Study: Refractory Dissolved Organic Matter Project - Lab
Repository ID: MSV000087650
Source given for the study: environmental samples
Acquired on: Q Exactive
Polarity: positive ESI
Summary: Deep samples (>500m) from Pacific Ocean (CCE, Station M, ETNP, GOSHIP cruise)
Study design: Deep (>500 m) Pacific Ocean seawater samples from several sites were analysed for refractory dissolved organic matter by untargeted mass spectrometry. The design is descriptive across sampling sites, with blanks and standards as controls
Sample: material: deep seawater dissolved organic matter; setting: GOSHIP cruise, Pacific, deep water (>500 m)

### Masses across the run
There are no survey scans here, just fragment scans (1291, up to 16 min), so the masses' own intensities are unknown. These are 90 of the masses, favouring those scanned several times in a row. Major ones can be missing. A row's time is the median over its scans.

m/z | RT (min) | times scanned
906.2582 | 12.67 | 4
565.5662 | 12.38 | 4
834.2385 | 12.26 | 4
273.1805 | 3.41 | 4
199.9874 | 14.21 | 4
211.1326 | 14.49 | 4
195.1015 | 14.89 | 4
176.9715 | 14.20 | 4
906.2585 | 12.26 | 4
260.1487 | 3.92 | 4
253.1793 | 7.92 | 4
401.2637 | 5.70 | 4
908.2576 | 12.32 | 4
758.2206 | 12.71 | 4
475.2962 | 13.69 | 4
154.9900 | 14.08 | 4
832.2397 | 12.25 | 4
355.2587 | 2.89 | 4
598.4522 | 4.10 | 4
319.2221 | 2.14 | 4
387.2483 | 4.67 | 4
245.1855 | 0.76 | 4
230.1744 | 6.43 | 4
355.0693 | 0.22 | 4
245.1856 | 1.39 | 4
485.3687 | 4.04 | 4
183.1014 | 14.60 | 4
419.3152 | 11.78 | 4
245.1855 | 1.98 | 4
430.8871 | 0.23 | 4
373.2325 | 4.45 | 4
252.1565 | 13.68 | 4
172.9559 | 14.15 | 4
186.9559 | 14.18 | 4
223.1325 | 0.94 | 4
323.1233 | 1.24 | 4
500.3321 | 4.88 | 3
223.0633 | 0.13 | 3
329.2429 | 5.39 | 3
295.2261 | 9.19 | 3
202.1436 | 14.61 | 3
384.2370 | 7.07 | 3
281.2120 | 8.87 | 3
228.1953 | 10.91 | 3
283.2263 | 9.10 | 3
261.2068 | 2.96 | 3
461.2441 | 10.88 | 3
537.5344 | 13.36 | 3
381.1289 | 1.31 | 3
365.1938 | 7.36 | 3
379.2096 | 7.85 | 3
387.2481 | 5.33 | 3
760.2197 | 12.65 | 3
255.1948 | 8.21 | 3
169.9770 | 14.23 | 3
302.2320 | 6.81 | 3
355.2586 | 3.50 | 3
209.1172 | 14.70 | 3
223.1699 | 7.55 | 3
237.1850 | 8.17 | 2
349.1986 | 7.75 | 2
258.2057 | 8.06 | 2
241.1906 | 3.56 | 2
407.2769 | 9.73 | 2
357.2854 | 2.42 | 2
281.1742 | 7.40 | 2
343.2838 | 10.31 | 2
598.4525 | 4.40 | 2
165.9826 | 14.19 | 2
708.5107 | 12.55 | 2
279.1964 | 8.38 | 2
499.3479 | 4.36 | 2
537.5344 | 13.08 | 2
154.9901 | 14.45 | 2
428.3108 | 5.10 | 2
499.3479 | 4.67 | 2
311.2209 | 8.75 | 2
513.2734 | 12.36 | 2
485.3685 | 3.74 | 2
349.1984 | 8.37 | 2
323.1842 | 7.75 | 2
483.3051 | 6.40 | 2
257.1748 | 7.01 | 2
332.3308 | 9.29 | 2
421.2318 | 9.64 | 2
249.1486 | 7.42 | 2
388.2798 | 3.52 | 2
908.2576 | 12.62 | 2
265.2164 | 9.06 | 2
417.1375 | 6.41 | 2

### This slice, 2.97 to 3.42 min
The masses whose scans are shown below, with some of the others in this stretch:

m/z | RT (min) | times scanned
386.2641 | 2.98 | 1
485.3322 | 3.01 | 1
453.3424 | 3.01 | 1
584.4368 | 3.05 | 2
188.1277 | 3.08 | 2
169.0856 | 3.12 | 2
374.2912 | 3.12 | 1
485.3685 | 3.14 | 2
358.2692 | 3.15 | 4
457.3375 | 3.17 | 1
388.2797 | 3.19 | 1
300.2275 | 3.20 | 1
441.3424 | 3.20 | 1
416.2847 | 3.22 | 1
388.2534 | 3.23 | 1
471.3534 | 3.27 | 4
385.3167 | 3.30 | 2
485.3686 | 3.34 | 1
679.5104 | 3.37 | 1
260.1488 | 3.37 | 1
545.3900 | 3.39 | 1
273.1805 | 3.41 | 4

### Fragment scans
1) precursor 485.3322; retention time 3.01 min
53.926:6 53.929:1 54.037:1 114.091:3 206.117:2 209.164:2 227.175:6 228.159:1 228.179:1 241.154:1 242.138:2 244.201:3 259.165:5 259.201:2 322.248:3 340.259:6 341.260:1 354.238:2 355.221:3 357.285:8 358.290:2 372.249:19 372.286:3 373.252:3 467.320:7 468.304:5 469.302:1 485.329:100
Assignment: Formula only (level 4): ion C24H45N4O6+; adduct uncertain.
Peak assignments:
  m/z 485.329 C24H45N4O6+ precursor
  m/z 468.304 C24H42N3O6+ (NH3 lost)
  m/z 467.320 C24H43N4O5+ (H2O lost)
  m/z 372.249 C18H34N3O5+
  m/z 357.285 C18H37N4O3+
  m/z 355.221 C18H31N2O5+
  m/z 340.259 C18H34N3O3+
  m/z 322.248 C18H32N3O2+
  m/z 259.201 C13H27N2O3+
  m/z 259.165 C12H23N2O4+
  m/z 244.201 C12H26N3O2+
  m/z 242.138 C12H20NO4+
  m/z 241.154 C12H21N2O3+
  m/z 228.159 C12H22NO3+
  m/z 227.175 C12H23N2O2+
  m/z 209.164 C12H21N2O+
  m/z 206.117 C12H16NO2+
  m/z 114.091 C6H12NO+

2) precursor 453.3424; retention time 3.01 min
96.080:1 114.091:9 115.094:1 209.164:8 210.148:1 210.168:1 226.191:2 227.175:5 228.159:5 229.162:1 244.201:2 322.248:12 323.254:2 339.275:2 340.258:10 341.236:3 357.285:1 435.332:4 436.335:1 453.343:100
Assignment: The ion is C24H45N4O4+. Estimated probability 0.99. Likely class: Lactams.
Peak assignments:
  m/z 453.343 C24H45N4O4+ precursor
  m/z 435.332 C24H43N4O3+ (H2O lost)
  m/z 357.285 C18H37N4O3+ (C6H8O lost)
  m/z 340.258 C18H34N3O3+
  m/z 339.275 C18H35N4O2+
  m/z 322.248 C18H32N3O2+
  m/z 244.201 C12H26N3O2+
  m/z 228.159 C12H22NO3+
  m/z 227.175 C12H23N2O2+
  m/z 226.191 C12H24N3O+
  m/z 210.148 C12H20NO2+
  m/z 209.164 C12H21N2O+
  m/z 114.091 C6H12NO+
  m/z 96.080 C6H10N+

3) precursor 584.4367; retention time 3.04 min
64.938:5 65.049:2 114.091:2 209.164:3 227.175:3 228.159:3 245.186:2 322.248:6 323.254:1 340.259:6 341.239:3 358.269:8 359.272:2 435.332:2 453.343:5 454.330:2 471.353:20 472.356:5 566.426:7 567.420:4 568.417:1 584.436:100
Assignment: [M+H]+ of C30H57N5O6, probably NCCCCCC(=O)NCCCCCC(=O)NCCCCCC(=O)NCCCCCC(=O)NCCCCCC(=O)O. Estimated probability 0.74.
Candidates for C30H57N5O6 [M+H]+, with the chance of each:
  0.74 NCCCCCC(=O)NCCCCCC(=O)NCCCCCC(=O)NCCCCCC(=O)NCCCCCC(=O)O
  0.26 other
Peak assignments:
  m/z 584.436 C30H58N5O6+ precursor
  m/z 566.426 C30H56N5O5+ (H2O lost)
  m/z 471.353 C24H47N4O5+ (*NCCCCCC(=O)NCCCCCC(=O)NCCCCCC(=O)NCCCCCC(=O)O)
  m/z 453.343 C24H45N4O4+ (*C(=O)CCCCCNC(=O)CCCCCNC(=O)CCCCCNC(=O)CCCCCN)
  m/z 435.332 C24H43N4O3+
  m/z 358.269 C18H36N3O4+ (*NCCCCCC(=O)NCCCCCC(=O)NCCCCCC(=O)O)
  m/z 341.239 C13H33N4O6+
  m/z 340.259 C18H34N3O3+ (*C(=O)CCCCCNC(=O)CCCCCNC(=O)CCCCCN)
  m/z 322.248 C18H32N3O2+
  m/z 245.186 C12H25N2O3+ (*NCCCCCC(=O)NCCCCCC(=O)O)
  m/z 228.159 C12H22NO3+ (*CCCCCC(=O)NCCCCCC(=O)O)
  m/z 227.175 C12H23N2O2+ (*C(=O)CCCCCNC(=O)CCCCCN)
  m/z 209.164 C12H21N2O+
  m/z 114.091 C6H12NO+ (*C(=O)CCCCCN)

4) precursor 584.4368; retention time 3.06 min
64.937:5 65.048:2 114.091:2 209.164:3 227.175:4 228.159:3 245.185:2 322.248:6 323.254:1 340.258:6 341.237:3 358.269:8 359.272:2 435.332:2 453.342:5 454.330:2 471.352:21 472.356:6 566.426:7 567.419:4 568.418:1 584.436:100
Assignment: [M+H]+ of C30H57N5O6, probably NCCCCCC(=O)NCCCCCC(=O)NCCCCCC(=O)NCCCCCC(=O)NCCCCCC(=O)O. Estimated probability 0.74.
Candidates for C30H57N5O6 [M+H]+, with the chance of each:
  0.74 NCCCCCC(=O)NCCCCCC(=O)NCCCCCC(=O)NCCCCCC(=O)NCCCCCC(=O)O
  0.26 other
Peak assignments:
  m/z 584.436 C30H58N5O6+ precursor
  m/z 566.426 C30H56N5O5+ (H2O lost)
  m/z 471.352 C24H47N4O5+ (*NCCCCCC(=O)NCCCCCC(=O)NCCCCCC(=O)NCCCCCC(=O)O)
  m/z 453.342 C24H45N4O4+ (*C(=O)CCCCCNC(=O)CCCCCNC(=O)CCCCCNC(=O)CCCCCN)
  m/z 435.332 C24H43N4O3+
  m/z 358.269 C18H36N3O4+ (*NCCCCCC(=O)NCCCCCC(=O)NCCCCCC(=O)O)
  m/z 341.237 C13H33N4O6+
  m/z 340.258 C18H34N3O3+ (*C(=O)CCCCCNC(=O)CCCCCNC(=O)CCCCCN)
  m/z 322.248 C18H32N3O2+
  m/z 245.185 C12H25N2O3+ (*NCCCCCC(=O)NCCCCCC(=O)O)
  m/z 228.159 C12H22NO3+ (*CCCCCC(=O)NCCCCCC(=O)O)
  m/z 227.175 C12H23N2O2+ (*C(=O)CCCCCNC(=O)CCCCCN)
  m/z 209.164 C12H21N2O+
  m/z 114.091 C6H12NO+ (*C(=O)CCCCCN)

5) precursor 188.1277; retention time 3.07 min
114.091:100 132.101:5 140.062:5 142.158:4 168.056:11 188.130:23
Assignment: Likely formula C9H17NO3 ([M+H]+, ion C9H18NO3+). Estimated probability 0.89.
Peak assignments:
  m/z 188.130 C9H18NO3+ precursor
  m/z 132.101 C6H14NO2+ (C3H4O lost)
  m/z 114.091 C6H12NO+ (C3H6O2 lost)

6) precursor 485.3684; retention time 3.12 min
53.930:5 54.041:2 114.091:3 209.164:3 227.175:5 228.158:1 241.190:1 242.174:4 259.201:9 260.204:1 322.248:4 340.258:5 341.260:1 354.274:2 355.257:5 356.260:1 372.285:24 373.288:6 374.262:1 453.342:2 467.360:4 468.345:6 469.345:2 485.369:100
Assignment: Likely formula C25H48N4O5 ([M+H]+, ion C25H49N4O5+). Estimated probability 0.99.
Candidates for C25H48N4O5 [M+H]+, with the chance of each:
  0.21 COC(=O)CCCCCNC(=O)CCCCCNC(=O)CCCCCNC(=O)CCCCCN (in silico)
  0.79 other
Peak assignments:
  m/z 485.369 C25H49N4O5+ precursor
  m/z 453.342 C24H45N4O4+ (CH4O lost)
  m/z 372.285 C19H38N3O4+
  m/z 355.257 C19H35N2O4+
  m/z 354.274 C19H36N3O3+
  m/z 340.258 C18H34N3O3+
  m/z 322.248 C18H32N3O2+
  m/z 259.201 C13H27N2O3+
  m/z 242.174 C13H24NO3+
  m/z 241.190 C13H25N2O2+
  m/z 228.158 C12H22NO3+
  m/z 227.175 C12H23N2O2+
  m/z 209.164 C12H21N2O+
  m/z 114.091 C6H12NO+

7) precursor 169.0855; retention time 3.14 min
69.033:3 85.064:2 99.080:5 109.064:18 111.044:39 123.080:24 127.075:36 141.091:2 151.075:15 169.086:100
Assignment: Likely formula C9H12O3 ([M+H]+, ion C9H13O3+). Estimated probability 0.83.
Candidates for C9H12O3 [M+H]+, with the chance of each:
  0.11 3-methyl-2-(3-oxobutyl)-2H-furan-5-one, CC(=O)CCC1OC(=O)C=C1C
  0.04 3,5-dimethyl-5-(2-oxopropyl)furan-2-one, CC(=O)CC1(C)C=C(C)C(=O)O1
  0.03 8-oxaspiro[4.5]decane-7,9-dione, O=C1CC2(CCCC2)CC(=O)O1
  0.82 other
Peak assignments:
  m/z 169.086 C9H13O3+ precursor
  m/z 151.075 C9H11O2+ (H2O lost)
  m/z 141.091 C8H13O2+ (CO lost)
  m/z 127.075 C7H11O2+ (C2H2O lost)
  m/z 123.080 C8H11O+ (CH2O2 lost)
  m/z 111.044 C6H7O2+ (C3H6O lost)
  m/z 109.064 C7H9O+ (C2H4O2 lost)
  m/z 99.080 C6H11O+ (C3H2O2 lost)
  m/z 85.064 C5H9O+ (C4H4O2 lost)
  m/z 69.033 C4H5O+

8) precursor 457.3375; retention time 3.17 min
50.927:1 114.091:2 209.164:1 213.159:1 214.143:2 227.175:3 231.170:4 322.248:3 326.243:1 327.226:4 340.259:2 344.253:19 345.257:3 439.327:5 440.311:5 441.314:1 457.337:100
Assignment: Likely formula C23H44N4O5 ([M+H]+, ion C23H45N4O5+). Estimated probability 0.98.
Peak assignments:
  m/z 457.337 C23H45N4O5+ precursor
  m/z 440.311 C23H42N3O5+ (NH3 lost)
  m/z 439.327 C23H43N4O4+ (H2O lost)
  m/z 344.253 C17H34N3O4+
  m/z 340.259 C18H34N3O3+
  m/z 327.226 C17H31N2O4+
  m/z 326.243 C17H32N3O3+
  m/z 322.248 C18H32N3O2+
  m/z 231.170 C11H23N2O3+
  m/z 227.175 C12H23N2O2+
  m/z 214.143 C11H20NO3+
  m/z 213.159 C11H21N2O2+
  m/z 209.164 C12H21N2O+
  m/z 114.091 C6H12NO+

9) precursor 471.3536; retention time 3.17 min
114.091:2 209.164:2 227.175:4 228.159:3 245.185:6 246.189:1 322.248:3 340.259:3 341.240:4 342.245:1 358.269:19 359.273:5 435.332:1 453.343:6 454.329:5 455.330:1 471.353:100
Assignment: Tentatively NCCCCCC(=O)NCCCCCC(=O)NCCCCCC(=O)NCCCCCC(=O)O (C24H46N4O5, [M+H]+). Estimated probability 0.67.
Candidates for C24H46N4O5 [M+H]+, with the chance of each:
  0.67 NCCCCCC(=O)NCCCCCC(=O)NCCCCCC(=O)NCCCCCC(=O)O
  0.33 other
Peak assignments:
  m/z 471.353 C24H47N4O5+ precursor
  m/z 453.343 C24H45N4O4+ (H2O lost)
  m/z 435.332 C24H43N4O3+ (2 H2O lost)
  m/z 358.269 C18H36N3O4+
  m/z 340.259 C18H34N3O3+
  m/z 322.248 C18H32N3O2+
  m/z 245.185 C12H25N2O3+
  m/z 228.159 C12H22NO3+
  m/z 227.175 C12H23N2O2+
  m/z 209.164 C12H21N2O+
  m/z 114.091 C6H12NO+

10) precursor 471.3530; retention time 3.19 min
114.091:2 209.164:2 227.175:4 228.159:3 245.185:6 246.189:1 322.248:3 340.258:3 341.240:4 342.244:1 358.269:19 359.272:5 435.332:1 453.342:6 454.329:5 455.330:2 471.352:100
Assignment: Tentatively NCCCCCC(=O)NCCCCCC(=O)NCCCCCC(=O)NCCCCCC(=O)O (C24H46N4O5, [M+H]+). Estimated probability 0.67.
Candidates for C24H46N4O5 [M+H]+, with the chance of each:
  0.67 NCCCCCC(=O)NCCCCCC(=O)NCCCCCC(=O)NCCCCCC(=O)O
  0.33 other
Peak assignments:
  m/z 471.352 C24H47N4O5+ precursor
  m/z 453.342 C24H45N4O4+ (H2O lost)
  m/z 435.332 C24H43N4O3+ (2 H2O lost)
  m/z 358.269 C18H36N3O4+
  m/z 340.258 C18H34N3O3+
  m/z 322.248 C18H32N3O2+
  m/z 245.185 C12H25N2O3+
  m/z 228.159 C12H22NO3+
  m/z 227.175 C12H23N2O2+
  m/z 209.164 C12H21N2O+
  m/z 114.091 C6H12NO+

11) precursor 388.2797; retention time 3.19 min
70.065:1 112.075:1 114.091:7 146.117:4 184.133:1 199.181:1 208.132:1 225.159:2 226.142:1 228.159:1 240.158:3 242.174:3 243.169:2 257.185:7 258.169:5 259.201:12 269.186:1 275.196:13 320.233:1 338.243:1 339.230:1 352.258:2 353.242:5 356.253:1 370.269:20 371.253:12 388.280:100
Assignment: Likely formula C19H37N3O5 ([M+H]+, ion C19H38N3O5+). Estimated probability 0.96.
Peak assignments:
  m/z 388.280 C19H38N3O5+ precursor
  m/z 371.253 C19H35N2O5+ (NH3 lost)
  m/z 370.269 C19H36N3O4+ (H2O lost)
  m/z 356.253 C18H34N3O4+ (CH4O lost)
  m/z 353.242 C19H33N2O4+ (H2O + NH3 lost)
  m/z 352.258 C19H34N3O3+ (2 H2O lost)
  m/z 338.243 C18H32N3O3+
  m/z 320.233 C18H30N3O2+
  m/z 275.196 C13H27N2O4+
  m/z 269.186 C14H25N2O3+
  m/z 259.201 C13H27N2O3+
  m/z 258.169 C13H24NO4+
  m/z 257.185 C13H25N2O3+
  m/z 243.169 C12H23N2O3+
  m/z 242.174 C13H24NO3+
  m/z 240.158 C13H22NO3+
  m/z 228.159 C12H22NO3+
  m/z 226.142 C12H20NO3+
  m/z 225.159 C12H21N2O2+
  m/z 208.132 C12H18NO2+
  m/z 184.133 C10H18NO2+
  m/z 146.117 C7H16NO2+
  m/z 114.091 C6H12NO+
  m/z 112.075 C6H10NO+
  m/z 70.065 C4H8N+

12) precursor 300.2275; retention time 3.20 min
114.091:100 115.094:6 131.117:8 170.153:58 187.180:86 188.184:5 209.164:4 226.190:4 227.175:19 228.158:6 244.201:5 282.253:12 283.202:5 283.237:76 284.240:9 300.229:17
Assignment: The ion is C15H30N3O3+. This ion alone may not settle the call. Estimated probability 0.96.
Peak assignments:
  m/z 300.229 C15H30N3O3+ precursor
  m/z 244.201 C12H26N3O2+ (C3H4O lost)
  m/z 228.158 C12H22NO3+ (C3H8N2 lost)
  m/z 227.175 C12H23N2O2+ (C3H7NO lost)
  m/z 226.190 C12H24N3O+ (C3H6O2 lost)
  m/z 209.164 C12H21N2O+ (C3H9NO2 lost)
  m/z 187.180 C10H23N2O+
  m/z 170.153 C10H20NO+
  m/z 131.117 C6H15N2O+
  m/z 114.091 C6H12NO+

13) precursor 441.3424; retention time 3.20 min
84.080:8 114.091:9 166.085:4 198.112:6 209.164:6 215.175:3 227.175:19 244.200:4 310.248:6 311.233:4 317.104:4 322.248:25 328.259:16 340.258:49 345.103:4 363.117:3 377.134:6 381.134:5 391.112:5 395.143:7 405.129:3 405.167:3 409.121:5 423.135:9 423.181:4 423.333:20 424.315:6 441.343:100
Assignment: Best ion formula, uncertain: C23H45N4O4+. Estimated probability 0.86.
Peak assignments:
  m/z 441.343 C23H45N4O4+ precursor
  m/z 424.315 C23H42N3O4+ (NH3 lost)
  m/z 423.333 C23H43N4O3+ (H2O lost)
  m/z 340.258 C18H34N3O3+
  m/z 328.259 C17H34N3O3+
  m/z 322.248 C18H32N3O2+
  m/z 311.233 C17H31N2O3+
  m/z 310.248 C17H32N3O2+
  m/z 227.175 C12H23N2O2+
  m/z 215.175 C11H23N2O2+
  m/z 209.164 C12H21N2O+
  m/z 198.112 C10H16NO3+
  m/z 166.085 C9H12NO2+
  m/z 114.091 C6H12NO+
  m/z 84.080 C5H10N+

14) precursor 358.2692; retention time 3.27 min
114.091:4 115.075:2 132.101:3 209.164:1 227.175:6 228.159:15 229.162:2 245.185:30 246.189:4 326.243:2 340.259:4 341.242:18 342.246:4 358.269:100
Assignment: [M+H]+ of C18H35N3O4, probably 6-[6-(6-aminohexanoylamino)hexanoylamino]hexanoic acid, NCCCCCC(=O)NCCCCCC(=O)NCCCCCC(=O)O. Estimated probability 0.77.
Candidates for C18H35N3O4 [M+H]+, with the chance of each:
  0.77 6-[6-(6-aminohexanoylamino)hexanoylamino]hexanoic acid, NCCCCCC(=O)NCCCCCC(=O)NCCCCCC(=O)O
  0.23 other
Peak assignments:
  m/z 358.269 C18H36N3O4+ precursor
  m/z 341.242 C18H33N2O4+ (NH3 lost)
  m/z 340.259 C18H34N3O3+ (H2O lost)
  m/z 326.243 C17H32N3O3+ (CH4O lost)
  m/z 245.185 C12H25N2O3+ (*NCCCCCC(=O)NCCCCCC(=O)O)
  m/z 228.159 C12H22NO3+ (*CCCCCC(=O)NCCCCCC(=O)O)
  m/z 227.175 C12H23N2O2+ (*C(=O)CCCCCNC(=O)CCCCCN)
  m/z 209.164 C12H21N2O+
  m/z 132.101 C6H14NO2+ (*NCCCCCC(=O)O)
  m/z 115.075 C6H11O2+ (*CCCCCC(=O)O)
  m/z 114.091 C6H12NO+ (*C(=O)CCCCCN)

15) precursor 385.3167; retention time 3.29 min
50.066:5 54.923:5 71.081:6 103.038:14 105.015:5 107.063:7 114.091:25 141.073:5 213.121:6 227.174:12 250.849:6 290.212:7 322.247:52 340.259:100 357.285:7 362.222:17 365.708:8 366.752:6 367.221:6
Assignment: Candidate ion formulas, none certain: C20H41N4O3+, score 0.22. Precursor loses C2H7N to 340.259. Small ions: 114.091 C6H12NO+, 103.038 C4H7O3+.

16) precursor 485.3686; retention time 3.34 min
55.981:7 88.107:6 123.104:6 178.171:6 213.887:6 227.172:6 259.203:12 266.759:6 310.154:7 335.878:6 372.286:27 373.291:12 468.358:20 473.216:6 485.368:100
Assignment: The ion is C25H49N4O5+. A better scan would help confirm this.

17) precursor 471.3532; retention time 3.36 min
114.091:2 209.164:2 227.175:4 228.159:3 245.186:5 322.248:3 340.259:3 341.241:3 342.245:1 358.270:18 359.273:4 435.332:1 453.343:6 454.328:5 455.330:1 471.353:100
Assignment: Tentatively NCCCCCC(=O)NCCCCCC(=O)NCCCCCC(=O)NCCCCCC(=O)O (C24H46N4O5, [M+H]+). Estimated probability 0.67.
Candidates for C24H46N4O5 [M+H]+, with the chance of each:
  0.67 NCCCCCC(=O)NCCCCCC(=O)NCCCCCC(=O)NCCCCCC(=O)O
  0.33 other
Peak assignments:
  m/z 471.353 C24H47N4O5+ precursor
  m/z 453.343 C24H45N4O4+ (H2O lost)
  m/z 435.332 C24H43N4O3+ (2 H2O lost)
  m/z 358.270 C18H36N3O4+
  m/z 341.241 C18H33N2O4+
  m/z 340.259 C18H34N3O3+
  m/z 322.248 C18H32N3O2+
  m/z 245.186 C12H25N2O3+
  m/z 228.159 C12H22NO3+
  m/z 227.175 C12H23N2O2+
  m/z 209.164 C12H21N2O+
  m/z 114.091 C6H12NO+

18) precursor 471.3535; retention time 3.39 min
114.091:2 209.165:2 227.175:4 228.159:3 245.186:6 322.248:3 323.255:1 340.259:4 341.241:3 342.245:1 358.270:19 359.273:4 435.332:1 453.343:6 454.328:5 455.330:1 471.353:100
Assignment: Tentatively NCCCCCC(=O)NCCCCCC(=O)NCCCCCC(=O)NCCCCCC(=O)O (C24H46N4O5, [M+H]+). Estimated probability 0.67.
Candidates for C24H46N4O5 [M+H]+, with the chance of each:
  0.67 NCCCCCC(=O)NCCCCCC(=O)NCCCCCC(=O)NCCCCCC(=O)O
  0.33 other
Peak assignments:
  m/z 471.353 C24H47N4O5+ precursor
  m/z 453.343 C24H45N4O4+ (H2O lost)
  m/z 435.332 C24H43N4O3+ (2 H2O lost)
  m/z 358.270 C18H36N3O4+
  m/z 340.259 C18H34N3O3+
  m/z 322.248 C18H32N3O2+
  m/z 245.186 C12H25N2O3+
  m/z 228.159 C12H22NO3+
  m/z 227.175 C12H23N2O2+
  m/z 209.165 C12H21N2O+
  m/z 114.091 C6H12NO+

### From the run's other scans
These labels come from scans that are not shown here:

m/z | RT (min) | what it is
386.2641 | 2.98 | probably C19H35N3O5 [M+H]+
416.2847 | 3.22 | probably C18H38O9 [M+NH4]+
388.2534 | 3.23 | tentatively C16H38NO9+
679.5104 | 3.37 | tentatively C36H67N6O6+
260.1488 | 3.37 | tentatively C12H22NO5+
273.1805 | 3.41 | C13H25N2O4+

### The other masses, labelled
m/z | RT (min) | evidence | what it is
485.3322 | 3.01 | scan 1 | C24H45N4O6+
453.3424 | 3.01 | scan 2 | C24H45N4O4+
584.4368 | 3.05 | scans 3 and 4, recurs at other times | likely NCCCCCC(=O)NCCCCCC(=O)NCCCCCC(=O)NCCCCCC(=O)NCCCCCC(=O)O, C30H57N5O6 [M+H]+, usually a lab contaminant (perhaps background, or a peak's tail)
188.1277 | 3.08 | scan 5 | probably C9H17NO3 [M+H]+
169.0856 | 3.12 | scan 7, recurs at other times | probably C9H12O3 [M+H]+ (perhaps background, or a peak's tail)
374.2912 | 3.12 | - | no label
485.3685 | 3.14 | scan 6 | probably C25H48N4O5 [M+H]+
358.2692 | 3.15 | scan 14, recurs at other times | likely 6-[6-(6-aminohexanoylamino)hexanoylamino]hexanoic acid, C18H35N3O4 [M+H]+, usually a lab contaminant (perhaps background, or a peak's tail)
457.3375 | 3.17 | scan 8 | probably C23H44N4O5 [M+H]+
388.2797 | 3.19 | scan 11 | probably C19H37N3O5 [M+H]+
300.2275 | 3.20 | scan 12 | probably C15H30N3O3+
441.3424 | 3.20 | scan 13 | tentatively C23H45N4O4+
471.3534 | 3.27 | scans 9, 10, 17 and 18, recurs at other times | tentatively NCCCCCC(=O)NCCCCCC(=O)NCCCCCC(=O)NCCCCCC(=O)O, C24H46N4O5 [M+H]+, usually a lab contaminant (perhaps background, or a peak's tail)
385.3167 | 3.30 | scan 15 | no label
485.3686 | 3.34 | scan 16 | probably C25H49N4O5+
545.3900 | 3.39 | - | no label